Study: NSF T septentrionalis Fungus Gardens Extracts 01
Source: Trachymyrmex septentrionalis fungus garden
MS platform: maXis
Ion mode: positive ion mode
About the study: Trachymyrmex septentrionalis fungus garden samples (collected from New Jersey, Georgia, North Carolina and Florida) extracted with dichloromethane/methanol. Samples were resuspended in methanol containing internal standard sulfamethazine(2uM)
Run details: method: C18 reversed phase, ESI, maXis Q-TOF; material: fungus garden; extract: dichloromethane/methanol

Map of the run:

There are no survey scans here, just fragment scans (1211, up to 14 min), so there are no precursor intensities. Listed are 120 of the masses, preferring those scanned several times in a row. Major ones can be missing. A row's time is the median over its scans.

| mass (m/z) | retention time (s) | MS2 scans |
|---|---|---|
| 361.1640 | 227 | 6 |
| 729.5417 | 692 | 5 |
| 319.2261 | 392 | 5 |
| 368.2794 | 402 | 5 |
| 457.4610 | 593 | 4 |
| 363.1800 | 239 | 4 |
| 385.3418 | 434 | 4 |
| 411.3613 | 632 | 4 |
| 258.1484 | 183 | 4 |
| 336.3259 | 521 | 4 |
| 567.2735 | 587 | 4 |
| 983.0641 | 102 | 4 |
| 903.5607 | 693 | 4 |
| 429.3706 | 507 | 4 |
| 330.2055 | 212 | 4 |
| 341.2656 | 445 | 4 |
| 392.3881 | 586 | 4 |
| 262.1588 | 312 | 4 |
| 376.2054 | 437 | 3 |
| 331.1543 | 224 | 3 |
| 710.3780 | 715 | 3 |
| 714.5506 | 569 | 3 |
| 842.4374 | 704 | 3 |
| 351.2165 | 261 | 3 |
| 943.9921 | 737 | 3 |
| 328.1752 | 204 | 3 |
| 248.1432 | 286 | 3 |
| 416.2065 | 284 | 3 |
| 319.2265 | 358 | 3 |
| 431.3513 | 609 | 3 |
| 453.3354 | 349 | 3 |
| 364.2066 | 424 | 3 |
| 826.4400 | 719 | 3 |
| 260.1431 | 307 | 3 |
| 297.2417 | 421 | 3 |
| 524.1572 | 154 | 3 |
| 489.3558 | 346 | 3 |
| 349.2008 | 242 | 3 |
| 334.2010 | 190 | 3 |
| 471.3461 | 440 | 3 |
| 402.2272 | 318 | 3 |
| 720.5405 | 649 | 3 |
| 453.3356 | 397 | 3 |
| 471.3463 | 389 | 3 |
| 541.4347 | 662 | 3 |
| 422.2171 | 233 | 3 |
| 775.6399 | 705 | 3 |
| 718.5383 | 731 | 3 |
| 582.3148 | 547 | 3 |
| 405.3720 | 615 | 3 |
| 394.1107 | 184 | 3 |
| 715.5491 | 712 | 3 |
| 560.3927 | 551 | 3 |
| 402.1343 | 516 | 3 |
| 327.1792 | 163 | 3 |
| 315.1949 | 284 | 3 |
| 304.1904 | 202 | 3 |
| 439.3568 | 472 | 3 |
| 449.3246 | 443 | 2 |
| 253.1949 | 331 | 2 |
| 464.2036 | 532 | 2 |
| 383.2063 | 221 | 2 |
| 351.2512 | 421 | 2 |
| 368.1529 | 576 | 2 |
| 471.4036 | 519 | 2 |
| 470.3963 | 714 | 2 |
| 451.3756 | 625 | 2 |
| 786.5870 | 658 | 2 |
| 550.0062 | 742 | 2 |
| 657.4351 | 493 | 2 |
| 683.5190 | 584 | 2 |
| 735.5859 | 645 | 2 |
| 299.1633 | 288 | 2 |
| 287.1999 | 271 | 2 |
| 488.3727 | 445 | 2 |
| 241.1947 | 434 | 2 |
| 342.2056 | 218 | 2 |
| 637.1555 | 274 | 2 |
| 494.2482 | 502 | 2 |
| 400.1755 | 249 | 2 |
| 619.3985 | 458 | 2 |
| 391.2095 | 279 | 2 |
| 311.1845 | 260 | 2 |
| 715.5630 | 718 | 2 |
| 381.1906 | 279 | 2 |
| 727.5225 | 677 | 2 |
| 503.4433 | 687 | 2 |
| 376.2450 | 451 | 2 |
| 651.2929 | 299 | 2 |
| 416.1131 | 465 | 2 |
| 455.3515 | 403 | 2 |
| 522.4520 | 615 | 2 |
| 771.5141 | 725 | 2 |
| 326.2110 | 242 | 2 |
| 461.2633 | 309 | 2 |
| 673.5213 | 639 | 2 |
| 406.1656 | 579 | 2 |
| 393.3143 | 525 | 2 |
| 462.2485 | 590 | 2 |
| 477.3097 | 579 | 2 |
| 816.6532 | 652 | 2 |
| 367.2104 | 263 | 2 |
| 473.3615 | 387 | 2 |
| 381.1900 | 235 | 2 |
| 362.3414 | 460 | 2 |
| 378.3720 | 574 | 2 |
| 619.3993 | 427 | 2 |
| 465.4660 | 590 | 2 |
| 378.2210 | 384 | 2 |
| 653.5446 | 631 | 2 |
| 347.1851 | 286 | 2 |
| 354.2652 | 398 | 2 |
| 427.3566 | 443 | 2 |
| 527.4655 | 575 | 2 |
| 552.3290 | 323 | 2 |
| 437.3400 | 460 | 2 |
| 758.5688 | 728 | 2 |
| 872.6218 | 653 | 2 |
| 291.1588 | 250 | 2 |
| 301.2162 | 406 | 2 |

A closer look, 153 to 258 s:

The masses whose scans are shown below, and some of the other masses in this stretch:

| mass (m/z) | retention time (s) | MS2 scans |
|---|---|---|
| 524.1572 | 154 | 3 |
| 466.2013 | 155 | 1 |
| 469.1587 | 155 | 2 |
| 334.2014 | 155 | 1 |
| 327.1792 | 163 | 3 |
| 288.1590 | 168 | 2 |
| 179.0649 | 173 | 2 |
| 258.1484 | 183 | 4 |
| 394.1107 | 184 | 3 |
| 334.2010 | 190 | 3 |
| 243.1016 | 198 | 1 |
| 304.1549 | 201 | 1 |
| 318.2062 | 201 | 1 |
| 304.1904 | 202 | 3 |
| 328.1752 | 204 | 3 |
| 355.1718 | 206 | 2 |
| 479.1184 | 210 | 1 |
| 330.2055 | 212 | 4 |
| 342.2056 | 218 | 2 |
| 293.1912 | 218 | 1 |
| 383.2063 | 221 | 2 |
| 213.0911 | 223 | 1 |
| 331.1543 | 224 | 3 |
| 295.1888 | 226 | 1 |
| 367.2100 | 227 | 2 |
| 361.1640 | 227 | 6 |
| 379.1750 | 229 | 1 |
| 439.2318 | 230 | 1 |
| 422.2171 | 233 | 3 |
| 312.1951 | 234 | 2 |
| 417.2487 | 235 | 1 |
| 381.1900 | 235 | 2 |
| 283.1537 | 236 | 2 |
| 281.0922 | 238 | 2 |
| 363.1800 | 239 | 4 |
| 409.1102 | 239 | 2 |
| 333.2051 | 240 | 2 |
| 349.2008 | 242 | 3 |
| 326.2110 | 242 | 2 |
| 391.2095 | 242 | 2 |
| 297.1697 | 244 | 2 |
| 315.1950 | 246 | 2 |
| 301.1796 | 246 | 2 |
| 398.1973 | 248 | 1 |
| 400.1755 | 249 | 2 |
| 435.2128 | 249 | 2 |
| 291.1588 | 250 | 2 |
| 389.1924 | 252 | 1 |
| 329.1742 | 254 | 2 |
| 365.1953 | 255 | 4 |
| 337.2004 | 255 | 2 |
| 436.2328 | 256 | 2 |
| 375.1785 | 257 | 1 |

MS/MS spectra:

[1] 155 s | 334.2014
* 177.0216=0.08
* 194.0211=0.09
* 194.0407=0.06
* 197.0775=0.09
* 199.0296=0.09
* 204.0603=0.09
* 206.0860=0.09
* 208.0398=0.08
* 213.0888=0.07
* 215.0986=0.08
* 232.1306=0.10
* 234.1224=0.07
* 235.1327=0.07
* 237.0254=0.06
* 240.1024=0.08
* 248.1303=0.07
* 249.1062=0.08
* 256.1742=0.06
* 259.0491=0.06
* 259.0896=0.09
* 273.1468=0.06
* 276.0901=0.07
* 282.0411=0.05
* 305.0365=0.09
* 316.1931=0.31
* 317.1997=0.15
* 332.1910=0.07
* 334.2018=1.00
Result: Ion formula probably C19H28NO4+.

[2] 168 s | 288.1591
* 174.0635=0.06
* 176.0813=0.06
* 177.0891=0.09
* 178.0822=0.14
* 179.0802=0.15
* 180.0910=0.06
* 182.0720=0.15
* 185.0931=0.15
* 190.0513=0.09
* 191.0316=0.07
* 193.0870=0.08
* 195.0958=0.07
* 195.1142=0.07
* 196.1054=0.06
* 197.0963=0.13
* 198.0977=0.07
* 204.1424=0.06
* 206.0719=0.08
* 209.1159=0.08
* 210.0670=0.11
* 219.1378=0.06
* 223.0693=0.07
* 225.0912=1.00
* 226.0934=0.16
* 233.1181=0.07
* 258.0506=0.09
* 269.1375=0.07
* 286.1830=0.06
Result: Composition C17H22NO3+; not identified further.
Peak formulas, by exact mass: 233.1181: C14H17O3+ | 225.0912: C15H13O2+ | 219.1378: C14H19O2+ | 210.0670: C14H10O2+• | 197.0963: C14H13O+ | 182.0720: C13H10O+•

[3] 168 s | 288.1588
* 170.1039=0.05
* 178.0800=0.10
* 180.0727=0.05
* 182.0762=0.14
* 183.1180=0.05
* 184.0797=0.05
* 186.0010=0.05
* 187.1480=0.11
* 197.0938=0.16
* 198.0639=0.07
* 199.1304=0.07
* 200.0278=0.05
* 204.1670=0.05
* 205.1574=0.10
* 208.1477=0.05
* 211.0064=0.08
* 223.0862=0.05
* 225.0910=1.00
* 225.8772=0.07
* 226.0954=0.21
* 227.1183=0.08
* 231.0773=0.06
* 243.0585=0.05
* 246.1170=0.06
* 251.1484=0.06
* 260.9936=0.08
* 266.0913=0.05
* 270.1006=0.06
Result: Composition C17H22NO3+; not identified further.
Peak formulas, by exact mass: 225.0910: C15H13O2+ | 187.1480: C14H19+

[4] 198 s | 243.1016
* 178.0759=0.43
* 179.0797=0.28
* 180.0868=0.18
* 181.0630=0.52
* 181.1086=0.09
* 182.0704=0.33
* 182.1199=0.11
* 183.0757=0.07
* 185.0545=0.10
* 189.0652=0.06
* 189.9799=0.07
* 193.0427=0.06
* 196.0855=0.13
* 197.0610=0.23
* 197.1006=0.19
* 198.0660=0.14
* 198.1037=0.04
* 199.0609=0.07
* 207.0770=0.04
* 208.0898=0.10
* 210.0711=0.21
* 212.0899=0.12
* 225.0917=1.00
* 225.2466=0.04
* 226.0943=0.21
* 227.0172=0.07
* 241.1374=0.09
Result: Composition C15H15O3+; not identified further.

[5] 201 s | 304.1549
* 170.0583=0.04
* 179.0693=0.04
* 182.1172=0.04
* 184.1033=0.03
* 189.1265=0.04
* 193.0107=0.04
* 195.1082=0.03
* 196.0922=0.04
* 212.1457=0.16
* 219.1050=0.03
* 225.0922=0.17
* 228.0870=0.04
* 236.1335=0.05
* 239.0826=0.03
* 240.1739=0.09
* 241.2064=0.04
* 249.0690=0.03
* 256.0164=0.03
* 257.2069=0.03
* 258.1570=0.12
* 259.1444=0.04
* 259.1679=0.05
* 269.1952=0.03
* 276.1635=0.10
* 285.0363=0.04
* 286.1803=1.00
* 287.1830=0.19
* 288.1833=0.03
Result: Ion formula probably C17H22NO4+. This scan alone may not settle the call. Some main peaks are unassigned, so the spectrum may be mixed.

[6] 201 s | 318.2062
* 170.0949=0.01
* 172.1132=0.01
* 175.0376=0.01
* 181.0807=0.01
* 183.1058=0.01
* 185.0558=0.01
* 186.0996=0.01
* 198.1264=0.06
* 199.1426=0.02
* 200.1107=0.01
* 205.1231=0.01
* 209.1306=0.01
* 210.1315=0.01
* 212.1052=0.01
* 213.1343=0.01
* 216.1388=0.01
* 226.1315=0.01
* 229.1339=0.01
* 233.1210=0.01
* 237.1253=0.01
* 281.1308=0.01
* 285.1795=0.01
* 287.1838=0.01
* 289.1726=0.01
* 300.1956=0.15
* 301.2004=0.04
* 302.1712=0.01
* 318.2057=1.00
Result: Composition C19H28NO3+; not identified further.
Peak formulas, by exact mass: 300.1956: C19H26NO2+ | 216.1388: C14H18NO+ | 205.1231: C13H17O2+

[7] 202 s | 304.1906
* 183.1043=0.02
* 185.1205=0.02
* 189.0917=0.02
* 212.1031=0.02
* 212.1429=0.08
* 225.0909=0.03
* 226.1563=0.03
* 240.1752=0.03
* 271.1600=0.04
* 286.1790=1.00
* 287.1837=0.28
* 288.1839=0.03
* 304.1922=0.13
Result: Composition C18H26NO3+; not identified further.
Peak formulas, by exact mass: 304.1922: C18H26NO3+ (precursor) | 286.1790: C18H24NO2+ | 212.1429: C15H18N+

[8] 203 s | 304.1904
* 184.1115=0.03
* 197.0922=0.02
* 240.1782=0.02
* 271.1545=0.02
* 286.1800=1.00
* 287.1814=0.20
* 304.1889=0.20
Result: Composition C18H26NO3+; not identified further.
Peak formulas, by exact mass: 304.1889: C18H26NO3+ (precursor) | 286.1800: C18H24NO2+

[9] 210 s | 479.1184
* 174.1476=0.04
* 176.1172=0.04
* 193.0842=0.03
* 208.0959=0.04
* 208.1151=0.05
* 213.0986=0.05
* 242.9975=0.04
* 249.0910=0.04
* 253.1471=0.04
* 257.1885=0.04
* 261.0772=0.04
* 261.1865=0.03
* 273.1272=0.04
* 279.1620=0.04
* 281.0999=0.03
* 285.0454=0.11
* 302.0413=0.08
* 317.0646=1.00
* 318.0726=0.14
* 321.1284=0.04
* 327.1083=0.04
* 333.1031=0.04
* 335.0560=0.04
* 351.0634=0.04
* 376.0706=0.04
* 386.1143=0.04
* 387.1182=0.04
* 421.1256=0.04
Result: Composition C22H23O12+; not identified further.
Peak formulas, by exact mass: 318.0726: C16H14O7+• | 317.0646: C16H13O7+ | 285.0454: C8H13O11+ | 249.0910: C17H13O2+

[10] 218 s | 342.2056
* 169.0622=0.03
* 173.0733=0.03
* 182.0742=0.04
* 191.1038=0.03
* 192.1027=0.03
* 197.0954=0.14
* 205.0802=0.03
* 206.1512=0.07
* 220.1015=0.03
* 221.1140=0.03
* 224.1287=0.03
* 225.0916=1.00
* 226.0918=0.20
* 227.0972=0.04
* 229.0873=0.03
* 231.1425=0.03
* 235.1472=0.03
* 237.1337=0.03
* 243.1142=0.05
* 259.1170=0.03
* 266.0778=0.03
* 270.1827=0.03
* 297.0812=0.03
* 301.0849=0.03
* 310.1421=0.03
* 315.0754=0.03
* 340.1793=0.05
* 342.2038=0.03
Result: Composition C21H28NO3+; not identified further.
Peak formulas, by exact mass: 342.2038: C21H28NO3+ (precursor) | 225.0916: C15H13O2+ | 197.0954: C14H13O+

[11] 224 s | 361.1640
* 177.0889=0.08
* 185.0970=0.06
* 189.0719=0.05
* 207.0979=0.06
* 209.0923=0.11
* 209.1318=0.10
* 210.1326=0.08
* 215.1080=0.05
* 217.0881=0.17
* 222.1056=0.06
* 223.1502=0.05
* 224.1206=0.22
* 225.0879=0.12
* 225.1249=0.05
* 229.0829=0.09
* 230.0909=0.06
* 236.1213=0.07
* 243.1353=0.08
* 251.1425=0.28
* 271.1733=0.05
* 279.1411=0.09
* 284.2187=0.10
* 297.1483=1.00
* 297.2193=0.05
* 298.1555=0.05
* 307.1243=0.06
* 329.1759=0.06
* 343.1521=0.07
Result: Composition C20H25O6+; not identified further.
Peak formulas, by exact mass: 343.1521: C20H23O5+ | 297.1483: C19H21O3+ | 251.1425: C18H19O+ | 209.1318: C16H17+

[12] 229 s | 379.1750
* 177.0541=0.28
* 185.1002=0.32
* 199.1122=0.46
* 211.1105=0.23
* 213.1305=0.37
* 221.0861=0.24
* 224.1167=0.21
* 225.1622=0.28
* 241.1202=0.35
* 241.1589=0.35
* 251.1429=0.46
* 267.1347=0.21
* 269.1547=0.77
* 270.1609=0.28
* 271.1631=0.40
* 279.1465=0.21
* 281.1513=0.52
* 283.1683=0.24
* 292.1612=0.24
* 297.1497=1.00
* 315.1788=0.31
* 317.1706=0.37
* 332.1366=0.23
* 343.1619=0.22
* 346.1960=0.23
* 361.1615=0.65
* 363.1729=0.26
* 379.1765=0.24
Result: Likely formula C20H26O7 ([M+H]+, ion C20H27O7+).

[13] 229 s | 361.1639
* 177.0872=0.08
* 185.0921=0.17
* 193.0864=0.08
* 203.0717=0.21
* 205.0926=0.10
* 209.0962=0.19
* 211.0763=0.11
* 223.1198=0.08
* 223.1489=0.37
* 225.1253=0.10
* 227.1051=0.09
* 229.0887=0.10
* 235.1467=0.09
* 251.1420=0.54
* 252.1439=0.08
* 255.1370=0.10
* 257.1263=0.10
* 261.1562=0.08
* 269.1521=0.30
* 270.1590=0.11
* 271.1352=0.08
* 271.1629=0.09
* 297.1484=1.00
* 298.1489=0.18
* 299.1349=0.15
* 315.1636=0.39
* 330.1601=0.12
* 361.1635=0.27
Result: Appears at about the same time as scan 12, and the two masses fit one molecule, C20H26O7, as [M+H]+ there and [M+H-H2O]+ here. That would make the ion C20H25O6+.
Peak formulas, by exact mass: 361.1635: C20H25O6+ (precursor) | 297.1484: C19H21O3+ | 269.1521: C18H21O2+ | 255.1370: C17H19O2+ | 251.1420: C18H19O+ | 223.1489: C17H19+ | 209.0962: C15H13O+ | 193.0864: C11H13O3+

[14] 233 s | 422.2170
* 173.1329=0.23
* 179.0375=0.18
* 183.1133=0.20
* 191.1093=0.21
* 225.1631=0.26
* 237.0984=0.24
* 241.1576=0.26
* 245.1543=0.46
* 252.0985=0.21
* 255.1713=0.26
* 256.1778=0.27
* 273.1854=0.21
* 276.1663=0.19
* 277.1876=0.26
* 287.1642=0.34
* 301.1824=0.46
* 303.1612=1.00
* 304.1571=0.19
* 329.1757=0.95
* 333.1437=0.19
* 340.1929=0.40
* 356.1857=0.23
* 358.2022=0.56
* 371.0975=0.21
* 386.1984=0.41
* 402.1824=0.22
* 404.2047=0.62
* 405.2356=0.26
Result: Composition C22H32NO7+; not identified further.
Peak formulas, by exact mass: 404.2047: C22H30NO6+ | 358.2022: C21H28NO4+ | 356.1857: C21H26NO4+ | 329.1757: C20H25O4+ | 303.1612: C21H21NO+• | 287.1642: C18H23O3+ | 273.1854: C18H25O2+ | 252.0985: C13H16O5+• | 245.1543: C16H21O2+ | 241.1576: C17H21O+ | 237.0984: C12H15NO4+• | 225.1631: C17H21+ | 173.1329: C13H17+

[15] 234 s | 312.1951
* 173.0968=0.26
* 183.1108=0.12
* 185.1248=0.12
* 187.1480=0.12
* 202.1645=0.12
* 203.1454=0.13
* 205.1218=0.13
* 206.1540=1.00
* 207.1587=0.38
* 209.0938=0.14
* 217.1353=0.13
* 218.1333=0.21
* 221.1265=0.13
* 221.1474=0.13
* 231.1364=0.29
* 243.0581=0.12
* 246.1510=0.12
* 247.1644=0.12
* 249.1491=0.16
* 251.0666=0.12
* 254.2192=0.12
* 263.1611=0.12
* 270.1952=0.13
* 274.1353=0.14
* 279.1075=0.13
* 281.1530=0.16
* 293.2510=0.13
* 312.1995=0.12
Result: Likely formula C20H25NO2 ([M+H]+, ion C20H26NO2+).

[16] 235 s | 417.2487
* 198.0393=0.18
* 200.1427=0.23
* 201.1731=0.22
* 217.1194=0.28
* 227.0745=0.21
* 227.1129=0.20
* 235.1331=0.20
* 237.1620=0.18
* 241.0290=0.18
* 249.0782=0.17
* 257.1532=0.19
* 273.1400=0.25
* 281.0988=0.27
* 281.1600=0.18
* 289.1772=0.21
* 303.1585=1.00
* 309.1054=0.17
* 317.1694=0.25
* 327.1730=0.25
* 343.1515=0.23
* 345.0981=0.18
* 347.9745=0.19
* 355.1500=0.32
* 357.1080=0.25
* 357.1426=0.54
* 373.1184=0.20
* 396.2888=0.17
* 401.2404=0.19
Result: Ion formula probably C21H37O8+. This ion alone may not settle the call. Some main peaks are unassigned, so the spectrum may be mixed.

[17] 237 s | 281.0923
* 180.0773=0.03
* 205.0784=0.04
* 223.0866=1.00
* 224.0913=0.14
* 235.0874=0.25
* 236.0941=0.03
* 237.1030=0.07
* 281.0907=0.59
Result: Ion C16H13N2O3+; neutral C16H12N2O3, RDBE 12; structure open.
Peak formulas, by exact mass: 281.0907: C16H13N2O3+ (precursor) | 237.1030: C15H13N2O+ | 235.0874: C15H11N2O+ | 223.0866: C14H11N2O+

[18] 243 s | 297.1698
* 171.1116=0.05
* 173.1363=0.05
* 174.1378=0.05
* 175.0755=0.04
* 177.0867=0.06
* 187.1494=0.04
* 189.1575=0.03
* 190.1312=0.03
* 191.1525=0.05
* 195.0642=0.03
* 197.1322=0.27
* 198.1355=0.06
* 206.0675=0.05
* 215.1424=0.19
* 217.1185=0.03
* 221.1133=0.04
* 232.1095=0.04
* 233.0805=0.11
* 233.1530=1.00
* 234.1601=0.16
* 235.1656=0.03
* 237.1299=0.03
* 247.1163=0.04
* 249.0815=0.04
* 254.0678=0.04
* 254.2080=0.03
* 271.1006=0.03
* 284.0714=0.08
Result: Composition C16H25O5+; not identified further.
Peak formulas, by exact mass: 234.1601: C15H22O2+• | 233.1530: C15H21O2+ | 215.1424: C15H19O+ | 197.1322: C15H17+

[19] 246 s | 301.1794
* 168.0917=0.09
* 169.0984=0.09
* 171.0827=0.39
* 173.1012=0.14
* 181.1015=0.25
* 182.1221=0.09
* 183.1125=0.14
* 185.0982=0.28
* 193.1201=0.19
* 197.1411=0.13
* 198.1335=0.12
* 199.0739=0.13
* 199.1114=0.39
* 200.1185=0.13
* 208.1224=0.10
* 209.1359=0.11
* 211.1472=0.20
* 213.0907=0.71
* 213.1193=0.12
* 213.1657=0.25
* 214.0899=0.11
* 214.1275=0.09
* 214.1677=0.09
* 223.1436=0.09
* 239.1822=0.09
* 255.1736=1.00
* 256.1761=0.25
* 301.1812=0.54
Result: Composition C19H25O3+; not identified further.
Peak formulas, by exact mass: 301.1812: C19H25O3+ (precursor) | 255.1736: C18H23O+ | 213.0907: C14H13O2+ | 211.1472: C16H19+ | 200.1185: C14H16O+• | 199.1114: C14H15O+ | 181.1015: C14H13+

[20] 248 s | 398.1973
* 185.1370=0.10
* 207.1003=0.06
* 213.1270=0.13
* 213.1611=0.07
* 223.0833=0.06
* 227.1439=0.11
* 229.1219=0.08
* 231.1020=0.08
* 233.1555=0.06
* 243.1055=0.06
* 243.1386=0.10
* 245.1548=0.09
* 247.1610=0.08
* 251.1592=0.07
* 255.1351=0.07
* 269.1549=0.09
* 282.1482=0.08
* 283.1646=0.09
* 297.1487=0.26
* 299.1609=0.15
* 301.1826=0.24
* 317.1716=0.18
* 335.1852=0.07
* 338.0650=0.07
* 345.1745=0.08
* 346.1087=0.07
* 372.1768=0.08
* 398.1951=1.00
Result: Neutral losses: C5H7NO3 to 269.1549.

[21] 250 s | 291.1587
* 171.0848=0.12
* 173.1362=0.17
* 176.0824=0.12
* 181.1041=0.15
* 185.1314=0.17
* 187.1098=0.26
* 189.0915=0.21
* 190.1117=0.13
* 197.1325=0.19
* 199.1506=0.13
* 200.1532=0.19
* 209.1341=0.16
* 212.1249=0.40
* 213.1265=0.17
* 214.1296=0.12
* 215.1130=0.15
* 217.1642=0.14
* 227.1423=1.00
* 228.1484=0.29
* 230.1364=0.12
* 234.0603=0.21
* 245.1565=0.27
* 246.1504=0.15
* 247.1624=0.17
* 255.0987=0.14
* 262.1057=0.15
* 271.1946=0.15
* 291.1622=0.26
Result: Composition C17H23O4+; not identified further. Some main peaks are unassigned, so the spectrum may be mixed.

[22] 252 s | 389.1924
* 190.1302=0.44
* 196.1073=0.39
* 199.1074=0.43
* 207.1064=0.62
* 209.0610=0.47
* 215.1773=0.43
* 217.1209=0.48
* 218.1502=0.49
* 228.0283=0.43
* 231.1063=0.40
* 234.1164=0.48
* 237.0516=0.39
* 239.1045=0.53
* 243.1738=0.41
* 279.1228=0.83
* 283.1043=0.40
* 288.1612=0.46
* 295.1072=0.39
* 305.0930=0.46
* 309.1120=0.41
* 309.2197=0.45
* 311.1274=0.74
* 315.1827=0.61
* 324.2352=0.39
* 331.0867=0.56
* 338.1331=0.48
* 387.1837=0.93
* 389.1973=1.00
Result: Ion formula probably C20H30NaO6+.

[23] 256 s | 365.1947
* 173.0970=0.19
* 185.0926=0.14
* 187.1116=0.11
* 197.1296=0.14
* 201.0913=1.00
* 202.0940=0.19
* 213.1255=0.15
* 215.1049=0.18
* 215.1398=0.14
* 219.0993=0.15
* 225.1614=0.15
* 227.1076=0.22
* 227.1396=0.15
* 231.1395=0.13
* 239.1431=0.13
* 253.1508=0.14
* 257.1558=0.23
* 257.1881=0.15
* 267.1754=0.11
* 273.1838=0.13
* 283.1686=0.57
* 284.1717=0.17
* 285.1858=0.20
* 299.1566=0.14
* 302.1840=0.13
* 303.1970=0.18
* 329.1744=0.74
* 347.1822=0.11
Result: Likely formula C20H28O6 ([M+H]+, ion C20H29O6+).

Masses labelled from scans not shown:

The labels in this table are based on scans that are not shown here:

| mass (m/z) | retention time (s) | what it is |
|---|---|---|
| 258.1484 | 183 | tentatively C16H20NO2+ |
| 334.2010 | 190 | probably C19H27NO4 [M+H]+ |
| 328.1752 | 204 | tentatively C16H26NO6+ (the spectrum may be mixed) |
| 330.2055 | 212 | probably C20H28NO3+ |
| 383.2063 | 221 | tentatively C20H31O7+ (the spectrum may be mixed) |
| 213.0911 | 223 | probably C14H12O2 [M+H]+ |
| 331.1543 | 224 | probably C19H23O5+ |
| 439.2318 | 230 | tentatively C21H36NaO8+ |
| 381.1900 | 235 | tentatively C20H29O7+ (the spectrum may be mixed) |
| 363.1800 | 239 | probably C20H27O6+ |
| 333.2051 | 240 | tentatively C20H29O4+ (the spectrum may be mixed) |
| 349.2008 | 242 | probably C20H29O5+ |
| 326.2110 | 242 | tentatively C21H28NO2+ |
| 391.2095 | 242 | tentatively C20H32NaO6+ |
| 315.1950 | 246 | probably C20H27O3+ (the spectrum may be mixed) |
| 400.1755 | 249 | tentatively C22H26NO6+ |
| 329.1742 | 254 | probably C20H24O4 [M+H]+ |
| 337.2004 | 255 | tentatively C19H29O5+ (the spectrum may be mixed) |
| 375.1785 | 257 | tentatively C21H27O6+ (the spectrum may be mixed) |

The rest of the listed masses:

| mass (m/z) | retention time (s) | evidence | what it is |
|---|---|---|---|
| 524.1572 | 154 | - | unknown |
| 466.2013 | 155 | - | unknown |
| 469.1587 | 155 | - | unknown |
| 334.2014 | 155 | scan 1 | tentatively C19H28NO4+ |
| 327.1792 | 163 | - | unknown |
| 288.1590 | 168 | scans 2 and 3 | C17H22NO3+ |
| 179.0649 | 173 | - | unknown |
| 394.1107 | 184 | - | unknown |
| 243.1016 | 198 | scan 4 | probably C15H15O3+ |
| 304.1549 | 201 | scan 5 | tentatively C17H22NO4+ (the spectrum may be mixed) |
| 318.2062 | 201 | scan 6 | C19H28NO3+ |
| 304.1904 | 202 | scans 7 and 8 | C18H26NO3+ |
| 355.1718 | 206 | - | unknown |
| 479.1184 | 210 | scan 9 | C22H23O12+ |
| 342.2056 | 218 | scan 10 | C21H28NO3+ |
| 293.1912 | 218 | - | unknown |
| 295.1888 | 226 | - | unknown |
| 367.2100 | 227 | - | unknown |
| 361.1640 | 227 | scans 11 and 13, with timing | probably [M+H-H2O]+ of the molecule that gives 379.1750 (C20H26O7) |
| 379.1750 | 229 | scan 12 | probably C20H26O7 [M+H]+ |
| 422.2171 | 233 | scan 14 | C22H32NO7+ |
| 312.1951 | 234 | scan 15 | probably C20H25NO2 [M+H]+ |
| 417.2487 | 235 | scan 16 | tentatively C21H37O8+ (the spectrum may be mixed) |
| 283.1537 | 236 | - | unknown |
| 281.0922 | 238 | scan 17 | C16H13N2O3+ |
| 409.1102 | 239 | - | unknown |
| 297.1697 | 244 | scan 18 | C16H25O5+ |
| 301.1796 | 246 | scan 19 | C19H25O3+ |
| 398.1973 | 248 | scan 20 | unknown |
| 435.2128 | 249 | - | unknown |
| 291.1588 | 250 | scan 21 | probably C17H23O4+ (the spectrum may be mixed) |
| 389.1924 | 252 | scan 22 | tentatively C20H30NaO6+ |
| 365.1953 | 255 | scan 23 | probably C20H28O6 [M+H]+ |
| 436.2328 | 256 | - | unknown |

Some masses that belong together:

- At 229 s, 2 masses probably come from one molecule, C20H26O7: 379.1750 [M+H]+ and 361.1640 [M+H-H2O]+.